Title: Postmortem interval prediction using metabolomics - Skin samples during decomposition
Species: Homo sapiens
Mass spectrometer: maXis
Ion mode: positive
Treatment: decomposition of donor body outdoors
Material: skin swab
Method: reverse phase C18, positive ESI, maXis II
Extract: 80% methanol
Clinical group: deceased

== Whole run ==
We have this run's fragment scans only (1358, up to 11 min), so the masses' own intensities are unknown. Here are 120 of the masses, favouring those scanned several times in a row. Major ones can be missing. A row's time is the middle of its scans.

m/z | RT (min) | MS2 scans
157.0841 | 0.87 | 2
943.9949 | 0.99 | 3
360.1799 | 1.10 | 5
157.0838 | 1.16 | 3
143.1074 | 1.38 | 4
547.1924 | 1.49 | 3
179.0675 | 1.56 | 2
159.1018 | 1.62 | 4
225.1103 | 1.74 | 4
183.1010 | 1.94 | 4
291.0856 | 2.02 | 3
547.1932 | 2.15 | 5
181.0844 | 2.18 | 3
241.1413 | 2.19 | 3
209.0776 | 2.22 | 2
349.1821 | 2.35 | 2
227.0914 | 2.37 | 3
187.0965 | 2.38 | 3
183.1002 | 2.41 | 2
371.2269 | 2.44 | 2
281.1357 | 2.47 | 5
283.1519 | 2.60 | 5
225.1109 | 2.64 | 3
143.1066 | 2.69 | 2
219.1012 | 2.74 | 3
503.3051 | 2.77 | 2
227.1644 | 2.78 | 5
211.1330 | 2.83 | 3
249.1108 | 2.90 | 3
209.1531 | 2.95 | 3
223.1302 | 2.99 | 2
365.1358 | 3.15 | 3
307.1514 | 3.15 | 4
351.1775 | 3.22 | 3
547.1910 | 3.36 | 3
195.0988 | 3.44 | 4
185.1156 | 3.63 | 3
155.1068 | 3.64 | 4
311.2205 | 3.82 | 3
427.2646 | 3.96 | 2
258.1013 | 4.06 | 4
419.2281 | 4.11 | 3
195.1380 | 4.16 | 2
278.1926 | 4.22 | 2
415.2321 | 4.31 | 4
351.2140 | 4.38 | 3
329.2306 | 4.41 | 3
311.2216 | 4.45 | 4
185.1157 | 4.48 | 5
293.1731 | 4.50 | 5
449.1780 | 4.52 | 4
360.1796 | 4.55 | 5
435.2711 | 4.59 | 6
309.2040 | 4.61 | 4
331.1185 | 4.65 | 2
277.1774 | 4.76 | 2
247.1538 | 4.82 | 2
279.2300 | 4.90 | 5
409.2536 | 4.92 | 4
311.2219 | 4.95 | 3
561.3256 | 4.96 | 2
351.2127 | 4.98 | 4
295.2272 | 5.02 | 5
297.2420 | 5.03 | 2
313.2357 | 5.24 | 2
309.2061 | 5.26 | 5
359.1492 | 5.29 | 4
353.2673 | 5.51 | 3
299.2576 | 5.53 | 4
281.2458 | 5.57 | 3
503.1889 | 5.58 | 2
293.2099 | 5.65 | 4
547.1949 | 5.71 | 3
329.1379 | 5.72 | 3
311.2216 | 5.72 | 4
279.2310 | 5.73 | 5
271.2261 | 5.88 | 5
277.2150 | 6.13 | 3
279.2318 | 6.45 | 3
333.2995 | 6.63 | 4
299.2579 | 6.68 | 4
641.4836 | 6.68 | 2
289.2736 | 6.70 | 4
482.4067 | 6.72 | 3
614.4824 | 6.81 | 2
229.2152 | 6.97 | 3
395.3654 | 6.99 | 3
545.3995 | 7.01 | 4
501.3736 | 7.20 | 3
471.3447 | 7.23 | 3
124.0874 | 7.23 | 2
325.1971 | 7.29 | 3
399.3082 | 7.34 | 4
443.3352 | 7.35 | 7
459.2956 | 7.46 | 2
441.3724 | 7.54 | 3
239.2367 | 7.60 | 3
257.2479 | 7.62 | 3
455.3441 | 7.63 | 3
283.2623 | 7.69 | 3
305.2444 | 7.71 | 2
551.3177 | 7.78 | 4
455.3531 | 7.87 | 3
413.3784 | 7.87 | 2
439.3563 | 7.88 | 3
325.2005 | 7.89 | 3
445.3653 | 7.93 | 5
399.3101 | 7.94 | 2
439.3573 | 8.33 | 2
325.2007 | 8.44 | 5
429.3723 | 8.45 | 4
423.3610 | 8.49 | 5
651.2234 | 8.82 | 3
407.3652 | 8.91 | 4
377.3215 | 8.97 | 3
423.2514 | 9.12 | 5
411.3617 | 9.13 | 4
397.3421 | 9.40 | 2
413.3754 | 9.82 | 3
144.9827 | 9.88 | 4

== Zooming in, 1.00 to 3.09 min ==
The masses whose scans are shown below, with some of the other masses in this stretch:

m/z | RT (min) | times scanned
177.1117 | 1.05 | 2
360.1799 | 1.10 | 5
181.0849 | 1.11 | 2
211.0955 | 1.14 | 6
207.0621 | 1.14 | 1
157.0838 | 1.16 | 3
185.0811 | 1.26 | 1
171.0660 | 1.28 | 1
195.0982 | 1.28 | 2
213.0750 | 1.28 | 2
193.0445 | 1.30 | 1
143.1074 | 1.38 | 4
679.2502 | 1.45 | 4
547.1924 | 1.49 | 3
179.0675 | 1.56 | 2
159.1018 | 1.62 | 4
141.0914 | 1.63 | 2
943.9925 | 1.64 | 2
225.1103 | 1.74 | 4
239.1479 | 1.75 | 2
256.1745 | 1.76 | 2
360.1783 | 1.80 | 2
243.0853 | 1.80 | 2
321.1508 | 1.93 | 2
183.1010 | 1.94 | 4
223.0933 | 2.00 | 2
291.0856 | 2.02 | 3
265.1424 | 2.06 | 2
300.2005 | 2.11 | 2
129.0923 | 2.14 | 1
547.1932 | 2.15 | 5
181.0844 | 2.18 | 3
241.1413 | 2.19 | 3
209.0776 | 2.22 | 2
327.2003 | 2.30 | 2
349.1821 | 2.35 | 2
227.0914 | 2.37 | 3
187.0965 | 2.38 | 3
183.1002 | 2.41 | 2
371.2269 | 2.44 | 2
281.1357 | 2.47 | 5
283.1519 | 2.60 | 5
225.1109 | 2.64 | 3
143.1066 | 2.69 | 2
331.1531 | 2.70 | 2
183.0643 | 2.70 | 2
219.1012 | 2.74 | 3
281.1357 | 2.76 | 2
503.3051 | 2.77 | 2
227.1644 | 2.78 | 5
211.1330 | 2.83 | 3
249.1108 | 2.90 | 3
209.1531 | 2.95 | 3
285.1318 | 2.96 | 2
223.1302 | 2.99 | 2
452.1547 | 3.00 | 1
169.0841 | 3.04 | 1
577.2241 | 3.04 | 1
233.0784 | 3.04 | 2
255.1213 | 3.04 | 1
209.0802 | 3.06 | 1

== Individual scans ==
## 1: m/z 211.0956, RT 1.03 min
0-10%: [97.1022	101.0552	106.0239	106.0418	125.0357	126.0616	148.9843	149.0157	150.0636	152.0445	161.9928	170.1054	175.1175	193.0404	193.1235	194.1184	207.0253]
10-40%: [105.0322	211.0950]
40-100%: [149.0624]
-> Tentative composition C11H15O4+. Much of the strong signal is not assigned to this ion.

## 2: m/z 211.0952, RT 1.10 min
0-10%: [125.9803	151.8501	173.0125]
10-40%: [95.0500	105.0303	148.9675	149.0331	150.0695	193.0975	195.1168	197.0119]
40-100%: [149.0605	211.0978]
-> Ion formula C11H15O4+; adduct and structure open. A better scan would help confirm this.

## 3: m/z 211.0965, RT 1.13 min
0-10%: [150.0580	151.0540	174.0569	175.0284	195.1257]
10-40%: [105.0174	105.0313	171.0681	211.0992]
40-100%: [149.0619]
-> Tentative composition C11H15O4+. Much of the strong signal is not assigned to this ion.

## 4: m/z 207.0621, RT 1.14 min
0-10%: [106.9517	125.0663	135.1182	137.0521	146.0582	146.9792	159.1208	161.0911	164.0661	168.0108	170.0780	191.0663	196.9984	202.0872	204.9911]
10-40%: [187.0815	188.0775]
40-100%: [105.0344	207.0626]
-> Tentative composition C9H12NaO4+. A better scan would help confirm this.

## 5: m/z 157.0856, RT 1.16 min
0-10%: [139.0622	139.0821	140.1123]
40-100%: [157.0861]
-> Tentative composition C8H13O3+. A better scan would help confirm this.

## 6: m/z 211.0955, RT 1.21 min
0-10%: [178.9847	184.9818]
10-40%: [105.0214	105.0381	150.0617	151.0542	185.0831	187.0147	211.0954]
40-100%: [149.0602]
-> Tentatively 2-(2-Hydroxyethoxy)ethyl benzoate, O=C(OCCOCCO)c1ccccc1 (C11H14O4, [M+H]+).
Assigned peaks: m/z 149.0602 C9H9O2+ | m/z 211.0954 C11H15O4+ (precursor)
Possible structures for C11H14O4 [M+H]+ (probability): 2-(2-Hydroxyethoxy)ethyl benzoate, O=C(OCCOCCO)c1ccccc1 0.60 | none of these 0.40

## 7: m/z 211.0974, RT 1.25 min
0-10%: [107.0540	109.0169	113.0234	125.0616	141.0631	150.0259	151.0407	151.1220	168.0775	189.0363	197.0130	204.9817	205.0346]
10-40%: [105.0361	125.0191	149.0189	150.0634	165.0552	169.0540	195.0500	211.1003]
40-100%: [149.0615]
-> Ion C11H15O4+, likely [M+H]+ of C11H14O4; structure open. A better scan would help confirm this.
Assigned peaks: m/z 113.0234 C5H5O3+ | m/z 125.0616 C7H9O2+ | m/z 149.0615 C9H9O2+ | m/z 151.0407 C8H7O3+ | m/z 165.0552 C9H9O3+
Possible structures for C11H14O4 [M+H]+ (probability): 2-(2-Hydroxyethoxy)ethyl benzoate, O=C(OCCOCCO)c1ccccc1 0.36 | none of these 0.64

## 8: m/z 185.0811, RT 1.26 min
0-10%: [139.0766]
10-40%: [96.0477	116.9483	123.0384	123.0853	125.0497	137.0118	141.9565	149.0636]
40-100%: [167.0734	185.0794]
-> Tentative composition C9H13O4+. May be an in-source fragment.

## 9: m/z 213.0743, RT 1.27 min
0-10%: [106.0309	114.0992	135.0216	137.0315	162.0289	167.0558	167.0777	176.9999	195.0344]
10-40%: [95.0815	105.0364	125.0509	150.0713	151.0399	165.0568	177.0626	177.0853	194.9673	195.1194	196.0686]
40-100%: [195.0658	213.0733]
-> Ion formula C10H13O5+; adduct and structure open. A better scan would help confirm this.

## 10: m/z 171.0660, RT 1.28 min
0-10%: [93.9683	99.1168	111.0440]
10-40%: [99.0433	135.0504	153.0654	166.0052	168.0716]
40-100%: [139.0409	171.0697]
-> Neutral losses: CH4O to 139.0409. No formula scored well. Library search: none.

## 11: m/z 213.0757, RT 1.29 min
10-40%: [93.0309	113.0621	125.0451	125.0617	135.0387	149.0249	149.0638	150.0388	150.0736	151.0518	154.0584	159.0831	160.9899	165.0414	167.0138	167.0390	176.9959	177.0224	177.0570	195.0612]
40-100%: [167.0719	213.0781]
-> Ion formula C10H13O5+; adduct and structure open. Much of the strong signal is not assigned to this ion.

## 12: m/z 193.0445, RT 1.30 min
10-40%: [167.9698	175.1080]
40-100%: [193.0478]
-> Tentative composition C8H10NaO4+. This ion alone may not settle the call.

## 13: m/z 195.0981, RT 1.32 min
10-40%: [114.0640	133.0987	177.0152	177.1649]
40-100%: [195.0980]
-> Tentative composition C9H16NaO3+. A better scan would help confirm this.

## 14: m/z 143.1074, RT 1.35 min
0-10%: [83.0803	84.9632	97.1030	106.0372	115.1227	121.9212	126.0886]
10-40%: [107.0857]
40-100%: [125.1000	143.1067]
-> Ion formula C8H15O2+; adduct and structure open. A better scan would help confirm this.

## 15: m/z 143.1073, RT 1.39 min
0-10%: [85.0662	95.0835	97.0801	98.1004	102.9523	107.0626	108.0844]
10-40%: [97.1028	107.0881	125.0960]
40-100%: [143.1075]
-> Ion C8H15O2+, likely [M+H]+ of C8H14O2; structure open. A better scan would help confirm this.
Assigned peaks: m/z 85.0662 C5H9O+ | m/z 97.1028 C7H13+ | m/z 125.0960 C8H13O+ | m/z 143.1075 C8H15O2+ (precursor)
Possible structures for C8H14O2 [M+H]+ (probability): gamma-Octanolactone, CCCCC1CCC(=O)O1 0.09 | 3,6-Octanedione, CCC(=O)CCC(=O)CC 0.04 | 6-methylheptane-2,5-dione, CC(=O)CCC(=O)C(C)C 0.03 | 3-methylheptane-2,6-dione, CC(=O)CCC(C)C(C)=O 0.03 | 2,5-Octanedione, CCCC(=O)CCC(C)=O 0.03 | none of these 0.78

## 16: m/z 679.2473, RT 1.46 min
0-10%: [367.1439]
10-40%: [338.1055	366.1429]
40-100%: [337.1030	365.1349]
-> Tentative composition C35H35N8O5S+. A better scan would help confirm this.
Possible structures for C35H34N8O5S [M+H]+ (probability): [C-]#[N+]C(=Cc1cc2c(s1)-c1ccc(N(C)CCOC(=O)NCc3ccc(COc4nc(N)nc5nc[nH]c45)cc3)cc1C2(C)C)C(=O)OC 0.16 | COC(=O)C(C#N)=Cc1cc2c(s1)-c1ccc(N(C)CCOC(=O)NCc3ccc(COc4nc(N)nc5nc[nH]c45)cc3)cc1C2(C)C 0.07 | none of these 0.77

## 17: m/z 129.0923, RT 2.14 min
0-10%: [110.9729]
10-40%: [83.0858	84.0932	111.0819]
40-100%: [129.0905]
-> Ion C7H13O2+, likely [M+H]+ of C7H12O2; structure open.
Assigned peaks: m/z 83.0858 C6H11+ | m/z 111.0819 C7H11O+ | m/z 129.0905 C7H13O2+ (precursor)
Possible structures for C7H12O2 [M+H]+ (probability): 5-propyloxolan-2-one, CCCC1CCC(=O)O1 0.16 | CC1CCC(=O)OC1C 0.06 | 3-Methyl-2-hexenoic acid, CCCC(C)=CC(=O)O 0.03 | none of these 0.75

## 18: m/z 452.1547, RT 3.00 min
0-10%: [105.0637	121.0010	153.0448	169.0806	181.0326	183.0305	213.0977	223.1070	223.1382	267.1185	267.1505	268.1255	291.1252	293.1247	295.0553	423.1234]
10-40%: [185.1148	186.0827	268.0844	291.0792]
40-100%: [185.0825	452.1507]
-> No formula scored well. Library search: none.

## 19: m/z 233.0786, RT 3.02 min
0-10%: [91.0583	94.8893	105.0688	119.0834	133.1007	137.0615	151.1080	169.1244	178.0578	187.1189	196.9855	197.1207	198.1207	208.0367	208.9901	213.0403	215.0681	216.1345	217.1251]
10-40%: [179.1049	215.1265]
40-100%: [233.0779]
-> Tentative composition C11H14NaO4+. This ion alone may not settle the call.

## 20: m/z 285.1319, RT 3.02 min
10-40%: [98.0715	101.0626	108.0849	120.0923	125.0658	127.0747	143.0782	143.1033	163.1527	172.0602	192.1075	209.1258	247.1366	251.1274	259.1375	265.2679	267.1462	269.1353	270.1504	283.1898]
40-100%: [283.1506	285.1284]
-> Ion formula C12H22NaO6+; adduct and structure open. This ion alone may not settle the call. Much of the strong signal is not assigned to this ion.

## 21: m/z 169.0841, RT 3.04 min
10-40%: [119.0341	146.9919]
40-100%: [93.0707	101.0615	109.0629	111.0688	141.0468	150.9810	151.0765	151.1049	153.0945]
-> Neutral losses: C2H4O2 to 109.0629. Small ions: 101.0615 C5H9O2+. No formula scored well. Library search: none.

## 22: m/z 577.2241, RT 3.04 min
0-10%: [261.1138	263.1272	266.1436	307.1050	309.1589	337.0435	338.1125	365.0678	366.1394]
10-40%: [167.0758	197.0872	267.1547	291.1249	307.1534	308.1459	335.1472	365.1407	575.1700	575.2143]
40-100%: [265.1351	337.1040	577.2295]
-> Ion C27H38NaO12+, likely [M+Na]+ of C27H38O12; structure open. This ion alone may not settle the call.
Assigned peaks: m/z 261.1138 C15H17O4+ | m/z 267.1547 C13H24NaO4+ | m/z 291.1249 C16H19O5+ | m/z 307.1050 C12H19O9+ | m/z 337.0435 C11H13O12+ | m/z 337.1040 C18H18NaO5+ | m/z 577.2295 C27H38NaO12+ (precursor)

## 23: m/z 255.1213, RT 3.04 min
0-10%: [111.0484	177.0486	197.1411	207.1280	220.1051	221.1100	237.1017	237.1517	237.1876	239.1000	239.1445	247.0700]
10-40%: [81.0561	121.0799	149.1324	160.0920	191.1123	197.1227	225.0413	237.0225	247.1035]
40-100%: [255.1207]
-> Ion formula C11H20NaO5+; adduct and structure open. This ion alone may not settle the call.

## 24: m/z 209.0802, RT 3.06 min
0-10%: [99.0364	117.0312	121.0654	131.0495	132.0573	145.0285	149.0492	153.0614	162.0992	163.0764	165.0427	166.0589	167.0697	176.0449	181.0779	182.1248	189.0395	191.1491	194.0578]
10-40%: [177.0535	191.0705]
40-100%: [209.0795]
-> Ion C11H13O4+, likely [M+H]+ of C11H12O4; structure open.
Assigned peaks: m/z 121.0654 C8H9O+ | m/z 131.0495 C9H7O+ | m/z 145.0285 C9H5O2+ | m/z 163.0764 C10H11O2+ | m/z 167.0697 C9H11O3+ | m/z 177.0535 C10H9O3+ | m/z 191.0705 C11H11O3+ | m/z 209.0795 C11H13O4+ (precursor)
Possible structures for C11H12O4 [M+H]+ (probability): Methyl ferulate, COC(=O)C=Cc1ccc(O)c(OC)c1 0.19 | Sinapaldehyde, COc1cc(C=CC=O)cc(OC)c1O 0.10 | none of these 0.71

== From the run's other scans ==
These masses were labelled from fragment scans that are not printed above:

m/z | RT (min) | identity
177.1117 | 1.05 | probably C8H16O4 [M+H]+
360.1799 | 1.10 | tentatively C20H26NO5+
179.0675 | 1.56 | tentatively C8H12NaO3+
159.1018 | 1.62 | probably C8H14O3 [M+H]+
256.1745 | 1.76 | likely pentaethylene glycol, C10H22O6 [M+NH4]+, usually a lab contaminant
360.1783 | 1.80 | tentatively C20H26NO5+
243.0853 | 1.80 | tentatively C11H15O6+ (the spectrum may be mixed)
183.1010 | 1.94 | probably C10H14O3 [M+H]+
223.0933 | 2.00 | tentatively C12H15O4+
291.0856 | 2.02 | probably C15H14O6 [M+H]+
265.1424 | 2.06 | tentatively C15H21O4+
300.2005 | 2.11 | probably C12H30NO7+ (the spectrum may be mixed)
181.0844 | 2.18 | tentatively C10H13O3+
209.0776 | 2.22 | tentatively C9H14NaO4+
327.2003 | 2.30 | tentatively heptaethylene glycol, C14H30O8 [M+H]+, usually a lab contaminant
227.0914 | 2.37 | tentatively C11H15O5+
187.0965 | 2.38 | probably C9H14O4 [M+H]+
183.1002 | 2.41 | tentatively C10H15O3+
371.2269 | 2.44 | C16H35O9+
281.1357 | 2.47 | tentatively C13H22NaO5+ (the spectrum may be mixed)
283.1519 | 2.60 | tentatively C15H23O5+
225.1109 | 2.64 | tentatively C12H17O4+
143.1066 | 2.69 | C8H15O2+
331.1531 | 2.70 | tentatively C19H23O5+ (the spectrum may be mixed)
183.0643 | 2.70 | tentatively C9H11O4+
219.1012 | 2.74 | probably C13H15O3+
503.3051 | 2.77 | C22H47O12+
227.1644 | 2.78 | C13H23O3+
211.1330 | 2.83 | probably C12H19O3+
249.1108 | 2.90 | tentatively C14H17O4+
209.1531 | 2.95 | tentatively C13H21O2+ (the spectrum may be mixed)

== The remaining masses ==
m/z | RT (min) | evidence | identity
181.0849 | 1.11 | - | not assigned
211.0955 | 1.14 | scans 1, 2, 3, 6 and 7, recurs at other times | tentatively 2-(2-Hydroxyethoxy)ethyl benzoate, C11H14O4 [M+H]+, usually a lab contaminant (perhaps background, or a peak's tail)
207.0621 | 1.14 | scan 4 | tentatively C9H12NaO4+
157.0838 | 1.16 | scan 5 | tentatively C8H13O3+
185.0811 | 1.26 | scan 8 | tentatively C9H13O4+
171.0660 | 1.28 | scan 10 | not assigned
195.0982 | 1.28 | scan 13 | tentatively C9H16NaO3+
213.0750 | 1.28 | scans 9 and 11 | probably C10H13O5+
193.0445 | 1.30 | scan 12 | tentatively C8H10NaO4+
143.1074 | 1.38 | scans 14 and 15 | probably C8H14O2 [M+H]+
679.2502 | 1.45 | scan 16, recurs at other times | tentatively C35H35N8O5S+ (perhaps background, or a peak's tail)
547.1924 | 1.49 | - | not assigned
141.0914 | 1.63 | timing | probably [M+H-H2O]+ of the molecule that gives 159.1018 (C8H14O3)
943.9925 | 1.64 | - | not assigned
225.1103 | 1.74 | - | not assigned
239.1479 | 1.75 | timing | probably [M+H]+ of the molecule that gives 256.1745 (likely pentaethylene glycol), usually a lab contaminant
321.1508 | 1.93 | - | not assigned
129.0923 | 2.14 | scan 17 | probably C7H12O2 [M+H]+
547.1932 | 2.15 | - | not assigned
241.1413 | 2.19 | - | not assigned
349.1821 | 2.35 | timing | probably [M+Na]+ of the molecule that gives 327.2003 (tentatively heptaethylene glycol), usually a lab contaminant
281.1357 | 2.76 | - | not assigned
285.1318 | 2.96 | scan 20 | probably C12H22NaO6+ (the spectrum may be mixed)
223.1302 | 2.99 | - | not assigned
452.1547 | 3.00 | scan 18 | not assigned
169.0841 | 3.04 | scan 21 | not assigned
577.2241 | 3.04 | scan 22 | probably C27H38O12 [M+Na]+
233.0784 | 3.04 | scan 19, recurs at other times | tentatively C11H14NaO4+ (perhaps background, or a peak's tail)
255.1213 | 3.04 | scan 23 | probably C11H20NaO5+
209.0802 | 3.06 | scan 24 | probably C11H12O4 [M+H]+

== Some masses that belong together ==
- At 1.62 min, 2 masses probably come from one molecule, C8H14O3: 159.1018 [M+H]+ and 141.0914 [M+H-H2O]+.
- At 1.76 min, 2 masses probably come from one molecule, likely pentaethylene glycol (C10H22O6), usually a lab contaminant: 256.1745 [M+NH4]+ and 239.1479 [M+H]+.
- At 2.30 min, 2 masses probably come from one molecule, tentatively heptaethylene glycol (C14H30O8), usually a lab contaminant: 327.2003 [M+H]+ and 349.1821 [M+Na]+.